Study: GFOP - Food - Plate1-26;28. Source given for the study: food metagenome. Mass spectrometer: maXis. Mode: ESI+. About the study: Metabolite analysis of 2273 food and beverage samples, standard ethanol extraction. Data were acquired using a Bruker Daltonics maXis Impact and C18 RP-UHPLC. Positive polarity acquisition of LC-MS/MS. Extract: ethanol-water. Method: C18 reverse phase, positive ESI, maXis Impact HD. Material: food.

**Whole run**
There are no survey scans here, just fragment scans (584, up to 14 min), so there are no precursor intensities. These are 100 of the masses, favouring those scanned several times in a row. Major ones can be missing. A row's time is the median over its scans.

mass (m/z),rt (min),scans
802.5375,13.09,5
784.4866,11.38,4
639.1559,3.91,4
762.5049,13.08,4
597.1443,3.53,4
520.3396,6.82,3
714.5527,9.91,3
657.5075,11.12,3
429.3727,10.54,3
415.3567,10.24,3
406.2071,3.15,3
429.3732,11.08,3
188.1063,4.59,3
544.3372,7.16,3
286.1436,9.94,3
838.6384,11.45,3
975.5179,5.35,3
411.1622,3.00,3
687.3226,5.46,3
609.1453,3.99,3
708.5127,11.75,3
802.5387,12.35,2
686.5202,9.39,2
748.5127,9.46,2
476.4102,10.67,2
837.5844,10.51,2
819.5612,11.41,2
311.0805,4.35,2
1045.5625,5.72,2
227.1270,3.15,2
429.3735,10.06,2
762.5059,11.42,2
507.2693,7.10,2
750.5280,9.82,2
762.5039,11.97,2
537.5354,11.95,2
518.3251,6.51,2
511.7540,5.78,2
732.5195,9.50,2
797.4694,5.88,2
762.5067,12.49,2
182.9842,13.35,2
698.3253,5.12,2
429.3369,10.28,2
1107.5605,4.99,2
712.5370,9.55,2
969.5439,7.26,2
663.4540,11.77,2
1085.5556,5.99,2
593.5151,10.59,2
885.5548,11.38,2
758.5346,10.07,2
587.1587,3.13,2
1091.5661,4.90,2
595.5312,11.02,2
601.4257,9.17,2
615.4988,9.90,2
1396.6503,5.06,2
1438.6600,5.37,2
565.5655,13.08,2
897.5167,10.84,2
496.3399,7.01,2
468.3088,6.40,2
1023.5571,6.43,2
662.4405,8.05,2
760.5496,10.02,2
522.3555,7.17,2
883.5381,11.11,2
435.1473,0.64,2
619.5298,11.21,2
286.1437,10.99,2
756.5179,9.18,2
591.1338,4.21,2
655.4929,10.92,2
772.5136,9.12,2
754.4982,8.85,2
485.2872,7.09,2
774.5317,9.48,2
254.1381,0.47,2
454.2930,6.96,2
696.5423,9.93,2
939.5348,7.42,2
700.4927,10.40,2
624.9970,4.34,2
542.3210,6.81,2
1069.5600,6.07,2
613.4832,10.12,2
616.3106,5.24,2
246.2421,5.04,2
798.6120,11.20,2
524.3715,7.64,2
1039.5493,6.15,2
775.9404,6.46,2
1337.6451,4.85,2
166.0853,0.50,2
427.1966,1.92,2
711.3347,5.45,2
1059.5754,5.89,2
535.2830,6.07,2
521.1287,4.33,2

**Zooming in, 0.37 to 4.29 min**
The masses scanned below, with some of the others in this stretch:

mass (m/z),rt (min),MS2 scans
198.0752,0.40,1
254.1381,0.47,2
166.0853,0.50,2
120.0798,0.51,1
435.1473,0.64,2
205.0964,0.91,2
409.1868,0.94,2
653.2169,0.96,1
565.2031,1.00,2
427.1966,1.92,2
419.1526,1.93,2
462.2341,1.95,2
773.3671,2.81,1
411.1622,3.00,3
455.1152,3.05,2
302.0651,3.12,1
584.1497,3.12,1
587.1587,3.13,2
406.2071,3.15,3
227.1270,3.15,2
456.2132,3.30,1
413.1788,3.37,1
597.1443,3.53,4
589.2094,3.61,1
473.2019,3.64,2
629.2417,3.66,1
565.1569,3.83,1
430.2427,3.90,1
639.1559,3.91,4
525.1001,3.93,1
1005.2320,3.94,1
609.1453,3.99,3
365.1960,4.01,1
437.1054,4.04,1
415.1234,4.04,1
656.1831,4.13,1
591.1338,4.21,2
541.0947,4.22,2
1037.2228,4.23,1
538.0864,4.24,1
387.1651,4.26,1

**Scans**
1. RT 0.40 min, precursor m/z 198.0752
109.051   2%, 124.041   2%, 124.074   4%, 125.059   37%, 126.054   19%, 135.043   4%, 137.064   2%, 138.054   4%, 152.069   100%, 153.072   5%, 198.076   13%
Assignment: Ion C9H12NO4+, likely [M+H]+ of C9H11NO4; structure open. Confidence 0.81.
Peaks: 198.076 = precursor | 152.069 = C8H10NO2+ | 138.054 = C7H8NO2+ | 135.043 = C8H7O2+ | 126.054 = C6H8NO2+ | 125.059 = C7H9O2+
Chance of each structure for C9H11NO4 [M+H]+: 2-(4-hydroxy-3,5-dimethyl-6-oxo-1H-pyridin-2-yl)acetic acid, Cc1c(O)nc(CC(=O)O)c(C)c1O (0.16) | 2-(3,5-dihydroxyanilino)propanoic acid, CC(Nc1cc(O)cc(O)c1)C(=O)O (0.06) | 2-(2,6-dihydroxyanilino)propanoic acid, CC(Nc1c(O)cccc1O)C(=O)O (0.03) | other (0.75)

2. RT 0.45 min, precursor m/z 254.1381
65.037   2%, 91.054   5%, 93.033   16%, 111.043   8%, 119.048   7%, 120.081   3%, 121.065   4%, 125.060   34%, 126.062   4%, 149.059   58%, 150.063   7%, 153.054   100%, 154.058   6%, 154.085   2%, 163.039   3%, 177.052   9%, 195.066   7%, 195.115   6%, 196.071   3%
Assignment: Composition C13H20NO4+; not identified further. Confidence 0.99.
Peaks: 177.052 = C10H9O3+ | 153.054 = C8H9O3+ | 149.059 = C9H9O2+ | 125.060 = C7H9O2+ | 119.048 = C8H7O+ | 111.043 = C6H7O2+ | 93.033 = C6H5O+ | 91.054 = C7H7+

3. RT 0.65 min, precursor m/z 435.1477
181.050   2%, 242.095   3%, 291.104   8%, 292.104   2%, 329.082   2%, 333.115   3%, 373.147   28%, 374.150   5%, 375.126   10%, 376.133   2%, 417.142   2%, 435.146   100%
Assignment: Ion C16H28NaO12+, likely [M+Na]+ of C16H28O12; structure open. Confidence 0.95.
Peaks: 435.146 = precursor | 373.147 = C15H26NaO9+ | 181.050 = C9H9O4+

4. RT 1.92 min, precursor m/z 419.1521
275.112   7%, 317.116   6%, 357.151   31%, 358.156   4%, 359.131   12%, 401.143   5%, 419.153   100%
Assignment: Ion C16H28NaO11+, likely [M+Na]+ of C16H28O11; structure open. Confidence 0.98.
Peaks: 419.153 = precursor | 357.151 = C15H26NaO8+ | 275.112 = C12H19O7+
Chance of each structure for C16H28O11 [M+Na]+: CC(O)C(C)OC1OC(COC(=O)CC(C)(O)CC(=O)O)C(O)C(O)C1O (in silico) (0.10) | other (0.90)

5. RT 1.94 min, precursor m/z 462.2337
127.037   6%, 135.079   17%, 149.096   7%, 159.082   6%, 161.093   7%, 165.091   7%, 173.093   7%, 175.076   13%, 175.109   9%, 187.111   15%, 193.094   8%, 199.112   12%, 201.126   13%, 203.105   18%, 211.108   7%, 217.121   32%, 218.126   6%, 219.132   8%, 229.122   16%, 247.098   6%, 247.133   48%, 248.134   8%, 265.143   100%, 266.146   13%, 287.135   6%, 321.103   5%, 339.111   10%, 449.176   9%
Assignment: Ion C21H36NO10+, likely [M+NH4]+ of C21H32O10; structure open. Confidence 0.95. Likely class: Prenol lipids.
Peaks: 265.143 = C15H21O4+ | 247.133 = C15H19O3+ | 229.122 = C15H17O2+ | 217.121 = C14H17O2+ | 203.105 = C13H15O2+ | 201.126 = C14H17O+ | 199.112 = C14H15O+ | 187.111 = C13H15O+ | 175.076 = C11H11O2+ | 165.091 = C10H13O2+ | 149.096 = C10H13O+ | 135.079 = C9H11O+ | 127.037 = C6H7O3+
Chance of each structure for C21H32O10 [M+NH4]+: dihydrophaseic acid 4-O-glucoside, CC(C=CC1(O)C2(C)COC1(C)CC(OC1OC(CO)C(O)C(O)C1O)C2)=CC(=O)O (0.26) | CC1C2(OC3OC(CO)C(O)C(O)C3O)CC34CC(=O)OC3(CC(O)C4C)C1(C)CO2 (0.05) | other (0.69)

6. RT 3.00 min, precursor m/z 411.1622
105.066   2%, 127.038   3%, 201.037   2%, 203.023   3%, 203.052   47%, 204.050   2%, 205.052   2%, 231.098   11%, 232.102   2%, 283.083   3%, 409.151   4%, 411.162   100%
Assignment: Ion C18H28NaO9+, likely [M+Na]+ of C18H28O9; structure open. Confidence 0.94.
Peaks: 411.162 = precursor | 231.098 = C12H16NaO3+ | 203.052 = C6H12NaO6+ | 127.038 = C6H7O3+

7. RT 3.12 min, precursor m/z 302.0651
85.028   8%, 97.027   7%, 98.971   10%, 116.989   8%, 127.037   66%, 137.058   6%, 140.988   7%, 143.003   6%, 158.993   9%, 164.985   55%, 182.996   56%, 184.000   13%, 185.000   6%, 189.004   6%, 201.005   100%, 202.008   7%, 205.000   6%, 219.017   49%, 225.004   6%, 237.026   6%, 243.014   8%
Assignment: By mass alone: 85.028 C4H5O2+. No confident formula. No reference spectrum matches.

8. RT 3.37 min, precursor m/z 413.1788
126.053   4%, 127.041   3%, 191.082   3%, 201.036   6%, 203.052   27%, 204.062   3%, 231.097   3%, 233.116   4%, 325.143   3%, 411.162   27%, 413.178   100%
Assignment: Ion C18H30NaO9+, likely [M+Na]+ of C18H30O9; structure open. Confidence 0.96.
Peaks: 413.178 = precursor | 231.097 = C12H16NaO3+ | 203.052 = C6H12NaO6+ | 201.036 = C6H10NaO6+

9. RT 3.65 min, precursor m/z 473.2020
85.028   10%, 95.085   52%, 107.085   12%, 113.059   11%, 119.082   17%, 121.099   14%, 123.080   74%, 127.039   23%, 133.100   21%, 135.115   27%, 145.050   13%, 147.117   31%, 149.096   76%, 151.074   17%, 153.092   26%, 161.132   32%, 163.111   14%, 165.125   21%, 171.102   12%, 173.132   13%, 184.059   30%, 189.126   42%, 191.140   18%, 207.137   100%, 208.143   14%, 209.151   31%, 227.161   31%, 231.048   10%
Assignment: Composition C22H33O11+; not identified further. Confidence 0.99.
Peaks: 231.048 = C9H11O7+ | 209.151 = C13H21O2+ | 207.137 = C13H19O2+ | 189.126 = C13H17O+ | 173.132 = C13H17+ | 165.125 = C11H17O+ | 163.111 = C11H15O+ | 161.132 = C12H17+ | 151.074 = C9H11O2+ | 149.096 = C10H13O+ | 147.117 = C11H15+ | 145.050 = C6H9O4+ | 135.115 = C10H15+ | 133.100 = C10H13+ | 127.039 = C6H7O3+ | 123.080 = C8H11O+ | 121.099 = C9H13+ | 113.059 = C6H9O2+ | 107.085 = C8H11+ | 95.085 = C7H11+ | 85.028 = C4H5O2+

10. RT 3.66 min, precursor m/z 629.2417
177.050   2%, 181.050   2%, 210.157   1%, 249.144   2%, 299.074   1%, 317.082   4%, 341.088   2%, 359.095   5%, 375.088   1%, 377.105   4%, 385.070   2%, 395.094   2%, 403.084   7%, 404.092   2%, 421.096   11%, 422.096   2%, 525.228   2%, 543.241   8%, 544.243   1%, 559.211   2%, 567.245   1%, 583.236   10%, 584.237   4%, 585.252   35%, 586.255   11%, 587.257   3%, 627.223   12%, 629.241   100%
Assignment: Ion C27H42NaO15+, likely [M+Na]+ of C27H42O15; structure open. Confidence 0.97.
Peaks: 629.241 = precursor | 585.252 = C26H42NaO13+ | 583.236 = C26H40NaO13+ | 395.094 = C16H20NaO10+ | 385.070 = C14H18NaO11+ | 249.144 = C13H22NaO3+ | 181.050 = C9H9O4+ | 177.050 = C8H10NaO3+
Chance of each structure for C27H42O15 [M+Na]+: CC(CCC1C(CO)=CC(=O)CC1(C)C)OC1OC(COC(=O)CC(=O)O)C(O)C(O)C1OC1OCC(O)(CO)C1O (0.40) | other (0.60)

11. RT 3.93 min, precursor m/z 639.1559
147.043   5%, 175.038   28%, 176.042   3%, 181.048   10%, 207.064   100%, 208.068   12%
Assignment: Composition C28H31O17+; not identified further. Confidence 0.99. Likely class: Organooxygen compounds.
Peaks: 207.064 = C11H11O4+ | 181.048 = C9H9O4+ | 175.038 = C10H7O3+ | 147.043 = C9H7O2+

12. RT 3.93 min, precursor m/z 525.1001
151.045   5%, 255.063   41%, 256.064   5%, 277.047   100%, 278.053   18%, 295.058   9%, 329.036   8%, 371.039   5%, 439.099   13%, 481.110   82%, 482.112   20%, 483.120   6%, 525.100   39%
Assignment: [M+Na]+ of C24H22O12; probably Malonyldaidzin, O=C(O)CC(=O)OCC1OC(Oc2ccc3c(=O)c(-c4ccc(O)cc4)coc3c2)C(O)C(O)C1O or a near isomer. Confidence 0.83.
Peaks: 525.100 = precursor | 481.110 = C23H22NaO10+ | 371.039 = C18H11O9+
Chance of each structure for C24H22O12 [M+Na]+: Malonyldaidzin, O=C(O)CC(=O)OCC1OC(Oc2ccc3c(=O)c(-c4ccc(O)cc4)coc3c2)C(O)C(O)C1O (0.43) | O=C(O)CC(=O)OCC1OC(Oc2cc(O)c3c(=O)c(-c4ccccc4)coc3c2)C(O)C(O)C1O (0.07) | other (0.50)

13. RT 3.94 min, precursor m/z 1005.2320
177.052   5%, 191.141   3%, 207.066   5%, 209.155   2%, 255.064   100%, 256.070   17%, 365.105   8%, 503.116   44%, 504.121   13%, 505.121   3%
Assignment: Appears at about the same time as scan 12, and the two masses fit one molecule, C24H22O12, as [M+Na]+ there and [2M+H]+ here. So this ion is probably C48H45O24+.
Peaks: 503.116 = C24H23O12+ | 365.105 = C14H21O11+ | 255.064 = C15H11O4+ | 177.052 = C10H9O3+

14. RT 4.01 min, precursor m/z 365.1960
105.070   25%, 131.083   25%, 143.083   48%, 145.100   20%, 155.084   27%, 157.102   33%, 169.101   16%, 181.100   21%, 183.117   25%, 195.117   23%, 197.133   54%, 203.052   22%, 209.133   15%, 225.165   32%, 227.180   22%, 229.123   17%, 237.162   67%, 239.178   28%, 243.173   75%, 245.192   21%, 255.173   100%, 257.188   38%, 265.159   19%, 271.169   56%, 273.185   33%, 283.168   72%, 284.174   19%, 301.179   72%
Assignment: Ion C20H29O6+, likely [M+H]+ of C20H28O6; structure open. Confidence 0.91.
Peaks: 301.179 = C19H25O3+ | 283.168 = C19H23O2+ | 273.185 = C18H25O2+ | 271.169 = C18H23O2+ | 265.159 = C19H21O+ | 257.188 = C18H25O+ | 255.173 = C18H23O+ | 243.173 = C17H23O+ | 239.178 = C18H23+ | 237.162 = C18H21+ | 229.123 = C15H17O2+ | 203.052 = C8H11O6+ | 197.133 = C15H17+ | 195.117 = C15H15+ | 183.117 = C14H15+ | 181.100 = C14H13+ | 169.101 = C13H13+ | 155.084 = C12H11+ | 145.100 = C11H13+ | 143.083 = C11H11+ | 105.070 = C8H9+
Chance of each structure for C20H28O6 [M+H]+: gibberellin A44 diacid, C=C1CC23CC1(O)CCC2C1(CO)CCCC(C)(C(=O)O)C1C3C(=O)O (0.14) | other (0.86)

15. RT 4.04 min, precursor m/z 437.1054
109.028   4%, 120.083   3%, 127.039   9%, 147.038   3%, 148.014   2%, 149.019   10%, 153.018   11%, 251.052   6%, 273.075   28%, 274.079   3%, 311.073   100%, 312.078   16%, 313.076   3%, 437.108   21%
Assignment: Best ion formula, uncertain: C18H22NaO11+. Confidence 0.67.
Peaks: 437.108 = precursor | 273.075 = C15H13O5+ | 153.018 = C7H5O4+ | 149.019 = C6H6NaO3+ | 127.039 = C6H7O3+ | 109.028 = C6H5O2+

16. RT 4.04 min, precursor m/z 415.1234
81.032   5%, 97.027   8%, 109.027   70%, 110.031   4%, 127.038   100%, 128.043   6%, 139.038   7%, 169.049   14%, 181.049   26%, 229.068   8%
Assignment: Ion C18H23O11+, likely [M+H]+ of C18H22O11; structure open. Confidence 0.80.
Peaks: 229.068 = C10H13O6+ | 181.049 = C9H9O4+ | 169.049 = C8H9O4+ | 139.038 = C7H7O3+ | 127.038 = C6H7O3+ | 109.027 = C6H5O2+ | 97.027 = C5H5O2+ | 81.032 = C5H5O+

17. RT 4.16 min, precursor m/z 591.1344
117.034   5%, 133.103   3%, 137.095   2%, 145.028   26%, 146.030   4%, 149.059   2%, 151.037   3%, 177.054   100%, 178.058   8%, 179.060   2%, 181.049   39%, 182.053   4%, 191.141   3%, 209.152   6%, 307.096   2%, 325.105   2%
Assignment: Best ion formula, uncertain: C27H27O15+. Another ion of the same compound would help confirm this. Confidence 0.72.
Peaks: 181.049 = C9H9O4+ | 177.054 = C10H9O3+ | 145.028 = C9H5O2+ | 117.034 = C8H5O+

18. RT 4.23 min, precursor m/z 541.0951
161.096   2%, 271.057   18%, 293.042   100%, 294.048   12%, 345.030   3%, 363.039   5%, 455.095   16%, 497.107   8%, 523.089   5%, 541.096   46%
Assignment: [M+Na]+ of C24H22O13; probably Malonylgenistin, O=C(O)CC(=O)OCC1OC(Oc2cc(O)c3c(=O)c(-c4ccc(O)cc4)coc3c2)C(O)C(O)C1O or a near isomer. Confidence 0.75.
Chance of each structure for C24H22O13 [M+Na]+: Malonylgenistin, O=C(O)CC(=O)OCC1OC(Oc2cc(O)c3c(=O)c(-c4ccc(O)cc4)coc3c2)C(O)C(O)C1O (0.23) | O=C(O)CC(=O)OCC1OC(Oc2cc(O)c3c(=O)cc(-c4ccc(O)cc4)oc3c2)C(O)C(O)C1O (0.16) | other (0.61)

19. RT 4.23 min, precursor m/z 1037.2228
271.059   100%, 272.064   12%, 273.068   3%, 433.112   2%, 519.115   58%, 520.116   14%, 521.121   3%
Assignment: Appears at about the same time as scan 18, and together they fit one molecule, C24H22O13, as [M+Na]+ there and [2M+H]+ here. The ion is then C48H45O26+.
Peaks: 271.059 = C15H11O5+

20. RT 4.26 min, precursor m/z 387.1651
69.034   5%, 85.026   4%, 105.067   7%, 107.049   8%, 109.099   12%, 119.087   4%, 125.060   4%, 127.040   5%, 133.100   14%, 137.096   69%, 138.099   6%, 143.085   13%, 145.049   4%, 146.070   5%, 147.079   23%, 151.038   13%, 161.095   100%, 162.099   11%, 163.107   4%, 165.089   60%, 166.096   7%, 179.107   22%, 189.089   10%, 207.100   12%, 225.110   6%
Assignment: Composition C18H27O9+; not identified further. Confidence 1.00.
Peaks: 225.110 = C12H17O4+ | 207.100 = C12H15O3+ | 189.089 = C12H13O2+ | 179.107 = C11H15O2+ | 165.089 = C10H13O2+ | 161.095 = C11H13O+ | 151.038 = C8H7O3+ | 147.079 = C10H11O+ | 145.049 = C6H9O4+ | 143.085 = C11H11+ | 137.096 = C9H13O+ | 133.100 = C10H13+ | 107.049 = C7H7O+ | 69.034 = C4H5O+

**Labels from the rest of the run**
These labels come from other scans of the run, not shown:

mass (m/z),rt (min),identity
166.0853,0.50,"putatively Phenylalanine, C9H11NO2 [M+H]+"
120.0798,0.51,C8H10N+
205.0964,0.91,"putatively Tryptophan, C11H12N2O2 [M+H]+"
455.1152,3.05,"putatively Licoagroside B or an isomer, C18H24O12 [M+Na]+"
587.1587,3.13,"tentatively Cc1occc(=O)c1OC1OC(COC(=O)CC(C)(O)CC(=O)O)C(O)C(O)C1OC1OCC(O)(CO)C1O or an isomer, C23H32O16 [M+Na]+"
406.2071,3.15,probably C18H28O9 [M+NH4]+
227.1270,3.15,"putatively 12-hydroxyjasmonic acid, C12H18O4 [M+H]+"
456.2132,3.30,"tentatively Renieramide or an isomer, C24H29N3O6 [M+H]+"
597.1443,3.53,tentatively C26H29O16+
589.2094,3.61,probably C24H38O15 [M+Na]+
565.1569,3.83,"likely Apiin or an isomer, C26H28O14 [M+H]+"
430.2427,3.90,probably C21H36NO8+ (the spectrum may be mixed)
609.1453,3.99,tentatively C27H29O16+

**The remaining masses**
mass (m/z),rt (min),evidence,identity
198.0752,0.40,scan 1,probably C9H11NO4 [M+H]+
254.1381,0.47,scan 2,C13H20NO4+
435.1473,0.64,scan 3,probably C16H28O12 [M+Na]+
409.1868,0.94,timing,probably [2M+H]+ of the molecule that gives 205.0964 (putatively Tryptophan)
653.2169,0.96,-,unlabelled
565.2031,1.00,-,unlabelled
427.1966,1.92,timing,probably [M+H-H2O]+ of the molecule that gives 462.2341 (C21H32O10)
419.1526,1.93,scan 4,probably C16H28O11 [M+Na]+
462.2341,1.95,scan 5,probably C21H32O10 [M+NH4]+
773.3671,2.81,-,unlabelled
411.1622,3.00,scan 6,probably C18H28O9 [M+Na]+
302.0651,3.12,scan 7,unlabelled
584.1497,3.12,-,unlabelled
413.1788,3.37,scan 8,probably C18H30O9 [M+Na]+
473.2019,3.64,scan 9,C22H33O11+
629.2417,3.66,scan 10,probably C27H42O15 [M+Na]+
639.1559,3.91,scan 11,C28H31O17+
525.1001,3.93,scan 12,"likely Malonyldaidzin or an isomer, C24H22O12 [M+Na]+"
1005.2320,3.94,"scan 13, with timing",probably [2M+H]+ of the molecule that gives 525.1001 (likely Malonyldaidzin or an isomer)
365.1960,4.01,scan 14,probably C20H28O6 [M+H]+
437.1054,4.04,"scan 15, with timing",probably [M+Na]+ of the molecule that gives 415.1234 (C18H22O11)
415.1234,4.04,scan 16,probably C18H22O11 [M+H]+
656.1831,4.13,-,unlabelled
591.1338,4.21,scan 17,tentatively C27H27O15+
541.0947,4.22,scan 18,"likely Malonylgenistin or an isomer, C24H22O13 [M+Na]+"
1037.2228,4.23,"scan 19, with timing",probably [2M+H]+ of the molecule that gives 541.0947 (likely Malonylgenistin or an isomer)
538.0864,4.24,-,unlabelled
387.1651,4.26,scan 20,C18H27O9+

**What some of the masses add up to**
- At 0.91 min, 2 masses probably come from one molecule, putatively Tryptophan (C11H12N2O2): 205.0964 [M+H]+ and 409.1868 [2M+H]+.
- At 1.95 min, 2 masses probably come from one molecule, C21H32O10: 462.2341 [M+NH4]+ and 427.1966 [M+H-H2O]+.
- At 3.93 min, 2 masses probably come from one molecule, likely Malonyldaidzin or an isomer (C24H22O12): 525.1001 [M+Na]+ and 1005.2320 [2M+H]+.
- At 4.04 min, 2 masses probably come from one molecule, C18H22O11: 415.1234 [M+H]+ and 437.1054 [M+Na]+.
- At 4.22 min, 2 masses probably come from one molecule, likely Malonylgenistin or an isomer (C24H22O13): 541.0947 [M+Na]+ and 1037.2228 [2M+H]+.